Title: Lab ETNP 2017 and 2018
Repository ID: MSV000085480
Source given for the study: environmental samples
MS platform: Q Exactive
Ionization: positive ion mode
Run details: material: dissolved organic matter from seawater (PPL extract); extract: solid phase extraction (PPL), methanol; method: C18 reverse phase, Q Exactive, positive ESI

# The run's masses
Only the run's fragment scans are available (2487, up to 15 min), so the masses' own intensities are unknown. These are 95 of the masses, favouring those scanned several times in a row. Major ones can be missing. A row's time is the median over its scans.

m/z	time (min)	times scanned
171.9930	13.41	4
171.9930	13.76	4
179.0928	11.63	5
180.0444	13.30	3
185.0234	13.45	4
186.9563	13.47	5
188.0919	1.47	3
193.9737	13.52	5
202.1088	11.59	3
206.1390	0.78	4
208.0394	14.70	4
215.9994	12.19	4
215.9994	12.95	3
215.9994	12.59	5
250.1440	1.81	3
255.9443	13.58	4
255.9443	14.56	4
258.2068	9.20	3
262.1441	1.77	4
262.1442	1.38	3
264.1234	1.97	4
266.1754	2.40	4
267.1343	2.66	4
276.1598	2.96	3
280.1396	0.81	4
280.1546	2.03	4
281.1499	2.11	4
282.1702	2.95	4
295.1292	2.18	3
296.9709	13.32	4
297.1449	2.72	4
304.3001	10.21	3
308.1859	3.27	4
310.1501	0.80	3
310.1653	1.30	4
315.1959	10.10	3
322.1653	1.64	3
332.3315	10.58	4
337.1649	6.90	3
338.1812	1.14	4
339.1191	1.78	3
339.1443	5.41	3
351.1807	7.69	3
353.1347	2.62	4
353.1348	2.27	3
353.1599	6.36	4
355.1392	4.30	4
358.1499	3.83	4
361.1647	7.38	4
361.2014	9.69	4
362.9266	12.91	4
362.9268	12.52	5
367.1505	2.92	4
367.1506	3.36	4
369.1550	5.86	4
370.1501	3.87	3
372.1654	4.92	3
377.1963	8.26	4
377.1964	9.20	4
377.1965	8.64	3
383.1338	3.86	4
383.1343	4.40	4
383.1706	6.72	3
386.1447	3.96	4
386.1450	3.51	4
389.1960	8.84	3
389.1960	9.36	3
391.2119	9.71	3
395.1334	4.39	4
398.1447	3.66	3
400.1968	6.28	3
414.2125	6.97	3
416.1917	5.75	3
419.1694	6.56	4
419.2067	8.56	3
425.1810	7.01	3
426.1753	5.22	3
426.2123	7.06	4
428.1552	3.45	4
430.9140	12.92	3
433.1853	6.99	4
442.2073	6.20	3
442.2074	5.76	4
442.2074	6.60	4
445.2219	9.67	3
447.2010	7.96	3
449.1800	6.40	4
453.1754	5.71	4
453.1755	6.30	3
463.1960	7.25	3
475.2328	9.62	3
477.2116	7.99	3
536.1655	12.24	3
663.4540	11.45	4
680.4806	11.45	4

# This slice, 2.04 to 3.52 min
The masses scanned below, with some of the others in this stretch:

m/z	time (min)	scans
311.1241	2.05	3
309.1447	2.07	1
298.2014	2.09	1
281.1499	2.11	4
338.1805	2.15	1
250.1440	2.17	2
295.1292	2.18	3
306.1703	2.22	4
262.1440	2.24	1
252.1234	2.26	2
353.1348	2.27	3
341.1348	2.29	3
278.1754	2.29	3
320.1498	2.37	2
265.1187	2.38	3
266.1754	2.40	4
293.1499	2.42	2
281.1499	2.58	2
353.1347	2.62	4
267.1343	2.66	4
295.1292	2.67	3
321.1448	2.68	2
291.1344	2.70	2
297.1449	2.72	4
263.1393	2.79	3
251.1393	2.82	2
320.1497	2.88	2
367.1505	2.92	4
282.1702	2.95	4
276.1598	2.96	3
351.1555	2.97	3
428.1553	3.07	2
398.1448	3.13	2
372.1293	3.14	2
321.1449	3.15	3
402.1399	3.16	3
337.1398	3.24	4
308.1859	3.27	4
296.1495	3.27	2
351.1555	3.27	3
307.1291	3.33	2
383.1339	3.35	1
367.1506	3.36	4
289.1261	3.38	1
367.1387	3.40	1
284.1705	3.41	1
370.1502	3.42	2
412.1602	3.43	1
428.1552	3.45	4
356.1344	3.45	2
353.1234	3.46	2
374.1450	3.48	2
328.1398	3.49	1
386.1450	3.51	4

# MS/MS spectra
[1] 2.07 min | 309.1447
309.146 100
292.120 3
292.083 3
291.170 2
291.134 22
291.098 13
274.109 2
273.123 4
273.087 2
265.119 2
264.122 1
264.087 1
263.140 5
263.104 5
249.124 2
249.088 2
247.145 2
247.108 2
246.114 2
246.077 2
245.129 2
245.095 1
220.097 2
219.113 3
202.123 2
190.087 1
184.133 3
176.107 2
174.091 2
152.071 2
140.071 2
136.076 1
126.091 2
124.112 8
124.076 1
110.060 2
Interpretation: Ion formula C15H21N2O5+; adduct and structure open.
Fragment ions: 110.060 = C6H8NO+ | 124.076 = C7H10NO+ | 124.112 = C8H14N+ | 126.091 = C7H12NO+ | 136.076 = C8H10NO+ | 140.071 = C7H10NO2+ | 152.071 = C8H10NO2+ | 174.091 = C11H12NO+ | 176.107 = C11H14NO+ | 184.133 = C10H18NO2+ | 190.087 = C11H12NO2+ | 202.123 = C13H16NO+ | 219.113 = C12H15N2O2+ | 220.097 = C12H14NO3+ | 245.129 = C14H17N2O2+ | 246.077 = C13H12NO4+ | 247.108 = C13H15N2O3+ | 247.145 = C14H19N2O2+ | 249.124 = C13H17N2O3+ | 263.140 = C14H19N2O3+ | 264.087 = C13H14NO5+ | 265.119 = C13H17N2O4+ | 273.123 = C15H17N2O3+ | 291.134 = C15H19N2O4+ | 309.146 = C15H21N2O5+ (precursor)

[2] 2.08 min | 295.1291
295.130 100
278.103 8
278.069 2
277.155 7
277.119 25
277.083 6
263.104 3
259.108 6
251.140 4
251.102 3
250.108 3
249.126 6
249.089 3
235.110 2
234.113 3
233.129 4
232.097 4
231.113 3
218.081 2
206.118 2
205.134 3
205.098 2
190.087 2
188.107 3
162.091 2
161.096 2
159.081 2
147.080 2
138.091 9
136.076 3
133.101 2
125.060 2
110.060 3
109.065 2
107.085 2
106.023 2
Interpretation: Ion formula C14H19N2O5+; adduct and structure open.
Fragment ions: 107.085 = C8H11+ | 109.065 = C7H9O+ | 110.060 = C6H8NO+ | 125.060 = C7H9O2+ | 133.101 = C10H13+ | 136.076 = C8H10NO+ | 138.091 = C8H12NO+ | 147.080 = C10H11O+ | 159.081 = C11H11O+ | 161.096 = C11H13O+ | 162.091 = C10H12NO+ | 188.107 = C12H14NO+ | 190.087 = C11H12NO2+ | 205.098 = C11H13N2O2+ | 205.134 = C12H17N2O+ | 206.118 = C12H16NO2+ | 218.081 = C12H12NO3+ | 231.113 = C13H15N2O2+ | 232.097 = C13H14NO3+ | 233.129 = C13H17N2O2+ | 234.113 = C13H16NO3+ | 250.108 = C13H16NO4+ | 251.140 = C13H19N2O3+ | 259.108 = C14H15N2O3+ | 263.104 = C13H15N2O4+ | 277.119 = C14H17N2O4+ | 278.103 = C14H16NO5+ | 295.130 = C14H19N2O5+ (precursor)

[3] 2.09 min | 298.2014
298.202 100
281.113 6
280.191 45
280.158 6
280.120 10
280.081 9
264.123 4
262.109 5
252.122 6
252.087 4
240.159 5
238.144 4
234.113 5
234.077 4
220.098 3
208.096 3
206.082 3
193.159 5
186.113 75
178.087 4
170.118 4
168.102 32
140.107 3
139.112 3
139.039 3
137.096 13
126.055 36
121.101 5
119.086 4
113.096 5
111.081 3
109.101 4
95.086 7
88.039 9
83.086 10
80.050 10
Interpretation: Ion formula C16H28NO4+; adduct and structure open.
Fragment ions: 80.050 = C5H6N+ | 83.086 = C6H11+ | 88.039 = C3H6NO2+ | 95.086 = C7H11+ | 109.101 = C8H13+ | 111.081 = C7H11O+ | 113.096 = C7H13O+ | 119.086 = C9H11+ | 121.101 = C9H13+ | 126.055 = C6H8NO2+ | 137.096 = C9H13O+ | 139.039 = C7H7O3+ | 139.112 = C9H15O+ | 168.102 = C9H14NO2+ | 170.118 = C9H16NO2+ | 186.113 = C9H16NO3+ | 193.159 = C13H21O+ | 238.144 = C13H20NO3+ | 240.159 = C13H22NO3+ | 280.191 = C16H26NO3+ | 298.202 = C16H28NO4+ (precursor)

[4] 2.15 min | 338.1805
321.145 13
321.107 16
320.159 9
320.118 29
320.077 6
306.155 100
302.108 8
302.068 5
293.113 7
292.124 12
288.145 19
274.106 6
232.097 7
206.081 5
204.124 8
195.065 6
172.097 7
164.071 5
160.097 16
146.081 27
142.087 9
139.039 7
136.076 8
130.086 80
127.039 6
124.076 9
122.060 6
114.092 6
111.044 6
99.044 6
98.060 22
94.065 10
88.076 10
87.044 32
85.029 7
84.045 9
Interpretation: Ion C14H28NO8+, likely [M+H]+ of C14H27NO8; structure open.
Fragment ions: 84.045 = C4H6NO+ | 85.029 = C4H5O2+ | 87.044 = C4H7O2+ | 88.076 = C4H10NO+ | 94.065 = C6H8N+ | 98.060 = C5H8NO+ | 99.044 = C5H7O2+ | 111.044 = C6H7O2+ | 114.092 = C6H12NO+ | 122.060 = C7H8NO+ | 124.076 = C7H10NO+ | 127.039 = C6H7O3+ | 130.086 = C6H12NO2+ | 136.076 = C8H10NO+ | 139.039 = C7H7O3+ | 142.087 = C7H12NO2+ | 146.081 = C6H12NO3+ | 160.097 = C7H14NO3+ | 164.071 = C9H10NO2+ | 172.097 = C8H14NO3+ | 204.124 = C9H18NO4+ | 206.081 = C11H12NO3+ | 288.145 = C13H22NO6+ | 306.155 = C13H24NO7+

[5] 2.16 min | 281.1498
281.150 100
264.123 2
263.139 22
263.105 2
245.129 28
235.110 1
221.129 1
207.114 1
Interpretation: Ion formula C14H21N2O4+; adduct and structure open.
Ranked candidates for C14H20N2O4 [M+H]+: NCCCC(NC(Cc1ccccc1)C(=O)O)C(=O)O, p=0.16 | 2,5-bis(propylamino)terephthalic acid, CCCNc1cc(C(=O)O)c(NCCC)cc1C(=O)O, p=0.09 | something else, p=0.75
Fragment ions: 221.129 = C12H17N2O2+ | 245.129 = C14H17N2O2+ | 263.139 = C14H19N2O3+ | 264.123 = C14H18NO4+ | 281.150 = C14H21N2O4+ (precursor)

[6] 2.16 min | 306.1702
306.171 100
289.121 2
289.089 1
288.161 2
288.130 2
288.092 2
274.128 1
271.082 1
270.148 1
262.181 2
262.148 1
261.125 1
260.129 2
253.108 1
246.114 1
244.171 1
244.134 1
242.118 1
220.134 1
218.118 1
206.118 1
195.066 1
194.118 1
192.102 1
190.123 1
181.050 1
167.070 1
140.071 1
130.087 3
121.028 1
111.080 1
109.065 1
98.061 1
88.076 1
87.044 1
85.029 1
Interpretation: Ion formula C17H24NO4+; adduct and structure open.
Fragment ions: 85.029 = C4H5O2+ | 87.044 = C4H7O2+ | 88.076 = C4H10NO+ | 98.061 = C5H8NO+ | 109.065 = C7H9O+ | 111.080 = C7H11O+ | 121.028 = C7H5O2+ | 130.087 = C6H12NO2+ | 140.071 = C7H10NO2+ | 167.070 = C9H11O3+ | 181.050 = C9H9O4+ | 190.123 = C12H16NO+ | 192.102 = C11H14NO2+ | 194.118 = C11H16NO2+ | 195.066 = C10H11O4+ | 206.118 = C12H16NO2+ | 218.118 = C13H16NO2+ | 220.134 = C13H18NO2+ | 242.118 = C15H16NO2+ | 244.134 = C15H18NO2+ | 260.129 = C15H18NO3+ | 262.181 = C16H24NO2+ | 270.148 = C17H20NO2+ | 306.171 = C17H24NO4+ (precursor)

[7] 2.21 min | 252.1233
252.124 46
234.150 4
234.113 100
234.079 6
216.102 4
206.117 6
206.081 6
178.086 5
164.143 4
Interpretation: Ion C13H18NO4+, likely [M+H]+ of C13H17NO4; structure open.
Fragment ions: 164.143 = C11H18N+ | 178.086 = C10H12NO2+ | 206.081 = C11H12NO3+ | 206.117 = C12H16NO2+ | 234.113 = C13H16NO3+ | 252.124 = C13H18NO4+ (precursor)

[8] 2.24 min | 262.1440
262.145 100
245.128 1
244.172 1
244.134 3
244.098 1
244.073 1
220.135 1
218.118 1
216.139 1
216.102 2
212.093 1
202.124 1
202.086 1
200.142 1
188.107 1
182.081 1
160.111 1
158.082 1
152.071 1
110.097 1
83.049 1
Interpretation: Ion formula C15H20NO3+; adduct and structure open.
Fragment ions: 83.049 = C5H7O+ | 110.097 = C7H12N+ | 152.071 = C8H10NO2+ | 158.082 = C7H12NO3+ | 160.111 = C11H14N+ | 182.081 = C9H12NO3+ | 188.107 = C12H14NO+ | 202.086 = C12H12NO2+ | 202.124 = C13H16NO+ | 216.102 = C13H14NO2+ | 216.139 = C14H18NO+ | 218.118 = C13H16NO2+ | 244.134 = C15H18NO2+ | 262.145 = C15H20NO3+ (precursor)

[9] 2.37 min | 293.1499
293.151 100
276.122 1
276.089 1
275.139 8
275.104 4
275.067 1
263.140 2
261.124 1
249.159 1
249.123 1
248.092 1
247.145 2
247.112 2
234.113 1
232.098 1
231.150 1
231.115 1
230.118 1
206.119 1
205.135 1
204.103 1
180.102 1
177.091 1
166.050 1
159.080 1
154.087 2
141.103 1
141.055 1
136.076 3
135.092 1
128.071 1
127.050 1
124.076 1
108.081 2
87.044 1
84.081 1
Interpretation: Ion formula C15H21N2O4+; adduct and structure open.
Fragment ions: 84.081 = C5H10N+ | 87.044 = C4H7O2+ | 108.081 = C7H10N+ | 124.076 = C7H10NO+ | 127.050 = C5H7N2O2+ | 128.071 = C6H10NO2+ | 135.092 = C8H11N2+ | 136.076 = C8H10NO+ | 141.055 = C7H9O3+ | 141.103 = C7H13N2O+ | 154.087 = C8H12NO2+ | 159.080 = C11H11O+ | 166.050 = C8H8NO3+ | 177.091 = C11H13O2+ | 180.102 = C10H14NO2+ | 204.103 = C12H14NO2+ | 205.135 = C12H17N2O+ | 230.118 = C14H16NO2+ | 231.150 = C14H19N2O+ | 232.098 = C13H14NO3+ | 234.113 = C13H16NO3+ | 247.145 = C14H19N2O2+ | 248.092 = C13H14NO4+ | 249.123 = C13H17N2O3+ | 249.159 = C14H21N2O2+ | 261.124 = C14H17N2O3+ | 263.140 = C14H19N2O3+ | 275.139 = C15H19N2O3+ | 293.151 = C15H21N2O4+ (precursor)

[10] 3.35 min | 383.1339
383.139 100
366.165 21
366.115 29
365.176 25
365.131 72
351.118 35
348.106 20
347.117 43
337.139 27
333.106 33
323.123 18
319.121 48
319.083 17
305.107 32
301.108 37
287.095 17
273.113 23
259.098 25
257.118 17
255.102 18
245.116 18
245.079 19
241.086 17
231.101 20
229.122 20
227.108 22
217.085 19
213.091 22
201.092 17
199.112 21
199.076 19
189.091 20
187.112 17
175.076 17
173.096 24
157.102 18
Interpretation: Fragments with one fitting formula: 157.102 C12H13+.

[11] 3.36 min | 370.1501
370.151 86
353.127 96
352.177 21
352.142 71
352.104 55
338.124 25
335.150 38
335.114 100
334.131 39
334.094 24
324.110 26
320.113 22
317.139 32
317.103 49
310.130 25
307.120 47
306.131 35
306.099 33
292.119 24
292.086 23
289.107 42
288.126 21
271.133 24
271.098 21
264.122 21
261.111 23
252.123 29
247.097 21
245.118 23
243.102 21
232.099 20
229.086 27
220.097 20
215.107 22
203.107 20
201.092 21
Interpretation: Ion formula C17H24NO8+; adduct and structure open. This scan alone may not settle the call.

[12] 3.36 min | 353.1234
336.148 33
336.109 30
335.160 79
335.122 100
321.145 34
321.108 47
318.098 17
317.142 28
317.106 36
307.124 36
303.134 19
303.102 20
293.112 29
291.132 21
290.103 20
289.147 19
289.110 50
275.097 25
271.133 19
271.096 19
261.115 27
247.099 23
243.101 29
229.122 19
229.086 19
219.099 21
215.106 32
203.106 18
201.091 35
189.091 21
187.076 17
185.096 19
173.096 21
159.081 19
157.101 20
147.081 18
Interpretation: Fragments with one fitting formula: 157.101 C12H13+.

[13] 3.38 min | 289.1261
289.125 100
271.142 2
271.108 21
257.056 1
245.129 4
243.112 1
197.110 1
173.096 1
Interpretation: Ion formula C11H22NaO7+; adduct and structure open. Another ion of the same compound would help confirm this.

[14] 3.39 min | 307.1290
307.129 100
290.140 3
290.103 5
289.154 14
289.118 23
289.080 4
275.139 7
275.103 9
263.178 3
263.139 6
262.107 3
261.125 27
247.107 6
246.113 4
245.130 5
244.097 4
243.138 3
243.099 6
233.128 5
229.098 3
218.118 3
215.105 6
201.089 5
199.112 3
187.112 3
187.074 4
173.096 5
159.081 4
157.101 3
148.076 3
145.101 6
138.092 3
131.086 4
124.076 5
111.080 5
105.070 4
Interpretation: Ion formula probably C15H19N2O5+.

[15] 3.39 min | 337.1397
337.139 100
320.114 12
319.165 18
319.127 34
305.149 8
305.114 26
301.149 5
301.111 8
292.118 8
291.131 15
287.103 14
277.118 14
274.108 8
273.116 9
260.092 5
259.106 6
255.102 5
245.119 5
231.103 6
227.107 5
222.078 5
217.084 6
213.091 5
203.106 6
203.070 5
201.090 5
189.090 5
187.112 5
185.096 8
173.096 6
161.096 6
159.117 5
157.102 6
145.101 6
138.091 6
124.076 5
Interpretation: Ion formula C16H21N2O6+; adduct and structure open.
Fragment ions: 124.076 = C7H10NO+ | 138.091 = C8H12NO+ | 145.101 = C11H13+ | 157.102 = C12H13+ | 159.117 = C12H15+ | 161.096 = C11H13O+ | 173.096 = C12H13O+ | 185.096 = C13H13O+ | 187.112 = C13H15O+ | 203.070 = C12H11O3+ | 203.106 = C13H15O2+ | 213.091 = C14H13O2+ | 227.107 = C15H15O2+ | 259.106 = C11H17NO6+• | 260.092 = C14H14NO4+ | 274.108 = C15H16NO4+ | 277.118 = C14H17N2O4+ | 287.103 = C15H15N2O4+ | 292.118 = C15H18NO5+ | 305.114 = C15H17N2O5+ | 320.114 = C16H18NO6+ | 337.139 = C16H21N2O6+ (precursor)

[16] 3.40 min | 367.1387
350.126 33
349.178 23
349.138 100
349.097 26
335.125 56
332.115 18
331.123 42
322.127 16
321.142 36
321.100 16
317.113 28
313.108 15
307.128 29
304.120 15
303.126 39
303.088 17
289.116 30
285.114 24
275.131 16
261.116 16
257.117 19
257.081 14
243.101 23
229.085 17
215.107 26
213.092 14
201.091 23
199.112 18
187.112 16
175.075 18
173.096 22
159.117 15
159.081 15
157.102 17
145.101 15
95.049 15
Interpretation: Losses from the precursor: 3 H2O to 313.108. Fragments with one fitting formula: 159.117 C12H15+, 157.102 C12H13+, 145.101 C11H13+, 95.049 C6H7O+.

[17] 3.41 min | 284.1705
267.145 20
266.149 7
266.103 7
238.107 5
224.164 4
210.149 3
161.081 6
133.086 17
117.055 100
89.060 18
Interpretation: [M+NH4]+ of C11H22O7; best candidate, uncertain: COC(=O)COCCOCCOCCOCCO.
Ranked candidates for C11H22O7 [M+NH4]+: COC(=O)COCCOCCOCCOCCO, p=0.67 | something else, p=0.33
Fragment ions: 89.060 = C4H9O2+ | 117.055 = C5H9O3+ | 133.086 = C6H13O3+ | 267.145 = C11H23O7+

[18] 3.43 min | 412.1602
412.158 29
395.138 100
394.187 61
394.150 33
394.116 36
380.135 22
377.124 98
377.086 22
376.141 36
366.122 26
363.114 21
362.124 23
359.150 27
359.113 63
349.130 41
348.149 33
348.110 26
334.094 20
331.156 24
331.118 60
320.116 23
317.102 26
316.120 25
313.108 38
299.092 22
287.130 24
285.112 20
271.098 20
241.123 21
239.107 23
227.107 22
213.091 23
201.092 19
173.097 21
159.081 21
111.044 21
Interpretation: Ion formula C19H26NO9+; adduct and structure open.
Fragment ions: 111.044 = C6H7O2+ | 159.081 = C11H11O+ | 173.097 = C12H13O+ | 201.092 = C13H13O2+ | 213.091 = C14H13O2+ | 227.107 = C15H15O2+ | 239.107 = C16H15O2+ | 241.123 = C16H17O2+ | 271.098 = C16H15O4+ | 285.112 = C17H17O4+ | 299.092 = C17H15O5+ | 313.108 = C18H17O5+ | 317.102 = C17H17O6+ | 331.118 = C18H19O6+ | 349.130 = C18H21O7+ | 359.113 = C19H19O7+ | 362.124 = C18H20NO7+ | 377.124 = C19H21O8+ | 380.135 = C18H22NO8+ | 394.150 = C19H24NO8+ | 412.158 = C19H26NO9+ (precursor)

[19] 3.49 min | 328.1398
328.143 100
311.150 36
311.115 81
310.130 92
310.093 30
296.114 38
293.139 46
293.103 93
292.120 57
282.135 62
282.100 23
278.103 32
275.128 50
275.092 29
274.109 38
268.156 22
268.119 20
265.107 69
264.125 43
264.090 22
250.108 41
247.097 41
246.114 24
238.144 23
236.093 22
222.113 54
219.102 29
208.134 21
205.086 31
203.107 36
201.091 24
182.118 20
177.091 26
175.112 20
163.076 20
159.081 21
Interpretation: Losses from the precursor: H2O to 310.130, H2O + NH3 to 293.103, 2 H2O to 292.120, CH2O2 to 282.135.

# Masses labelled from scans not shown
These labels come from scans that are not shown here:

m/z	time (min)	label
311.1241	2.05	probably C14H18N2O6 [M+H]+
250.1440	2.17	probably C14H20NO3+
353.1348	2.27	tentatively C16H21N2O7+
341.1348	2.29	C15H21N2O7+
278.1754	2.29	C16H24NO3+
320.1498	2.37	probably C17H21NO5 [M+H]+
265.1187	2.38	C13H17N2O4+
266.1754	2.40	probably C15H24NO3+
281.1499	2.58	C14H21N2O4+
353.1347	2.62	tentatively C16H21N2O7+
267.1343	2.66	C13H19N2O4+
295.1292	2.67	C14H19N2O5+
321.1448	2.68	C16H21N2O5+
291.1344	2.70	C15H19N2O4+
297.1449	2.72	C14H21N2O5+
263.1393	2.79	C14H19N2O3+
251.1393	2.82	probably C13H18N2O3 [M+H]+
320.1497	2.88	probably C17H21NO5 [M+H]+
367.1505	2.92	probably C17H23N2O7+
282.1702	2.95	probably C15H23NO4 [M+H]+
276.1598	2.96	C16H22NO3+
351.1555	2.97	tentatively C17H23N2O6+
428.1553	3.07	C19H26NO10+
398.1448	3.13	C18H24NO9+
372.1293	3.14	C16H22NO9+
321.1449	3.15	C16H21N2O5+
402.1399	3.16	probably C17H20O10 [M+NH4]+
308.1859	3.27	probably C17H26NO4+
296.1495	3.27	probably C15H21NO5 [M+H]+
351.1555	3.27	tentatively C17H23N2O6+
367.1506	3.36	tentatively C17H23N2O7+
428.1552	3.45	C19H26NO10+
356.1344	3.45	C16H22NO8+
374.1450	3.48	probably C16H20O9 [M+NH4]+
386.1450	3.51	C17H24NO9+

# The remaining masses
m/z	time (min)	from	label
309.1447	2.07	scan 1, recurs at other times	C15H21N2O5+ (perhaps background, or a peak's tail)
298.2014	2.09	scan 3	C16H28NO4+
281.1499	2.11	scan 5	C14H21N2O4+
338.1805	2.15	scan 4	probably C14H27NO8 [M+H]+
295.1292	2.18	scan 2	C14H19N2O5+
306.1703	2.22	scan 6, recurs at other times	C17H24NO4+ (perhaps background, or a peak's tail)
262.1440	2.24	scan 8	C15H20NO3+
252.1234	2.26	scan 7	probably C13H17NO4 [M+H]+
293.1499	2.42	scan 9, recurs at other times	C15H21N2O4+ (perhaps background, or a peak's tail)
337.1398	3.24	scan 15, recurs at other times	C16H21N2O6+ (perhaps background, or a peak's tail)
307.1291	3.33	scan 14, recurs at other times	tentatively C15H19N2O5+ (perhaps background, or a peak's tail)
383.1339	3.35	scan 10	unknown
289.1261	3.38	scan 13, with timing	probably [M+Na]+ of the molecule that gives 284.1705 (tentatively COC(=O)COCCOCCOCCOCCO), usually a lab contaminant
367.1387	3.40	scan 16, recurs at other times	unknown (perhaps background, or a peak's tail)
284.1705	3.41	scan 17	tentatively COC(=O)COCCOCCOCCOCCO, C11H22O7 [M+NH4]+, usually a lab contaminant
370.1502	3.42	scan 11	probably C17H24NO8+
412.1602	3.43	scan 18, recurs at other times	C19H26NO9+ (perhaps background, or a peak's tail)
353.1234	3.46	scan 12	unknown
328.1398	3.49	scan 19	unknown

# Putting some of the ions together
- At 3.41 min, 2 masses probably come from one molecule, tentatively COC(=O)COCCOCCOCCOCCO (C11H22O7), usually a lab contaminant: 284.1705 [M+NH4]+ and 289.1261 [M+Na]+.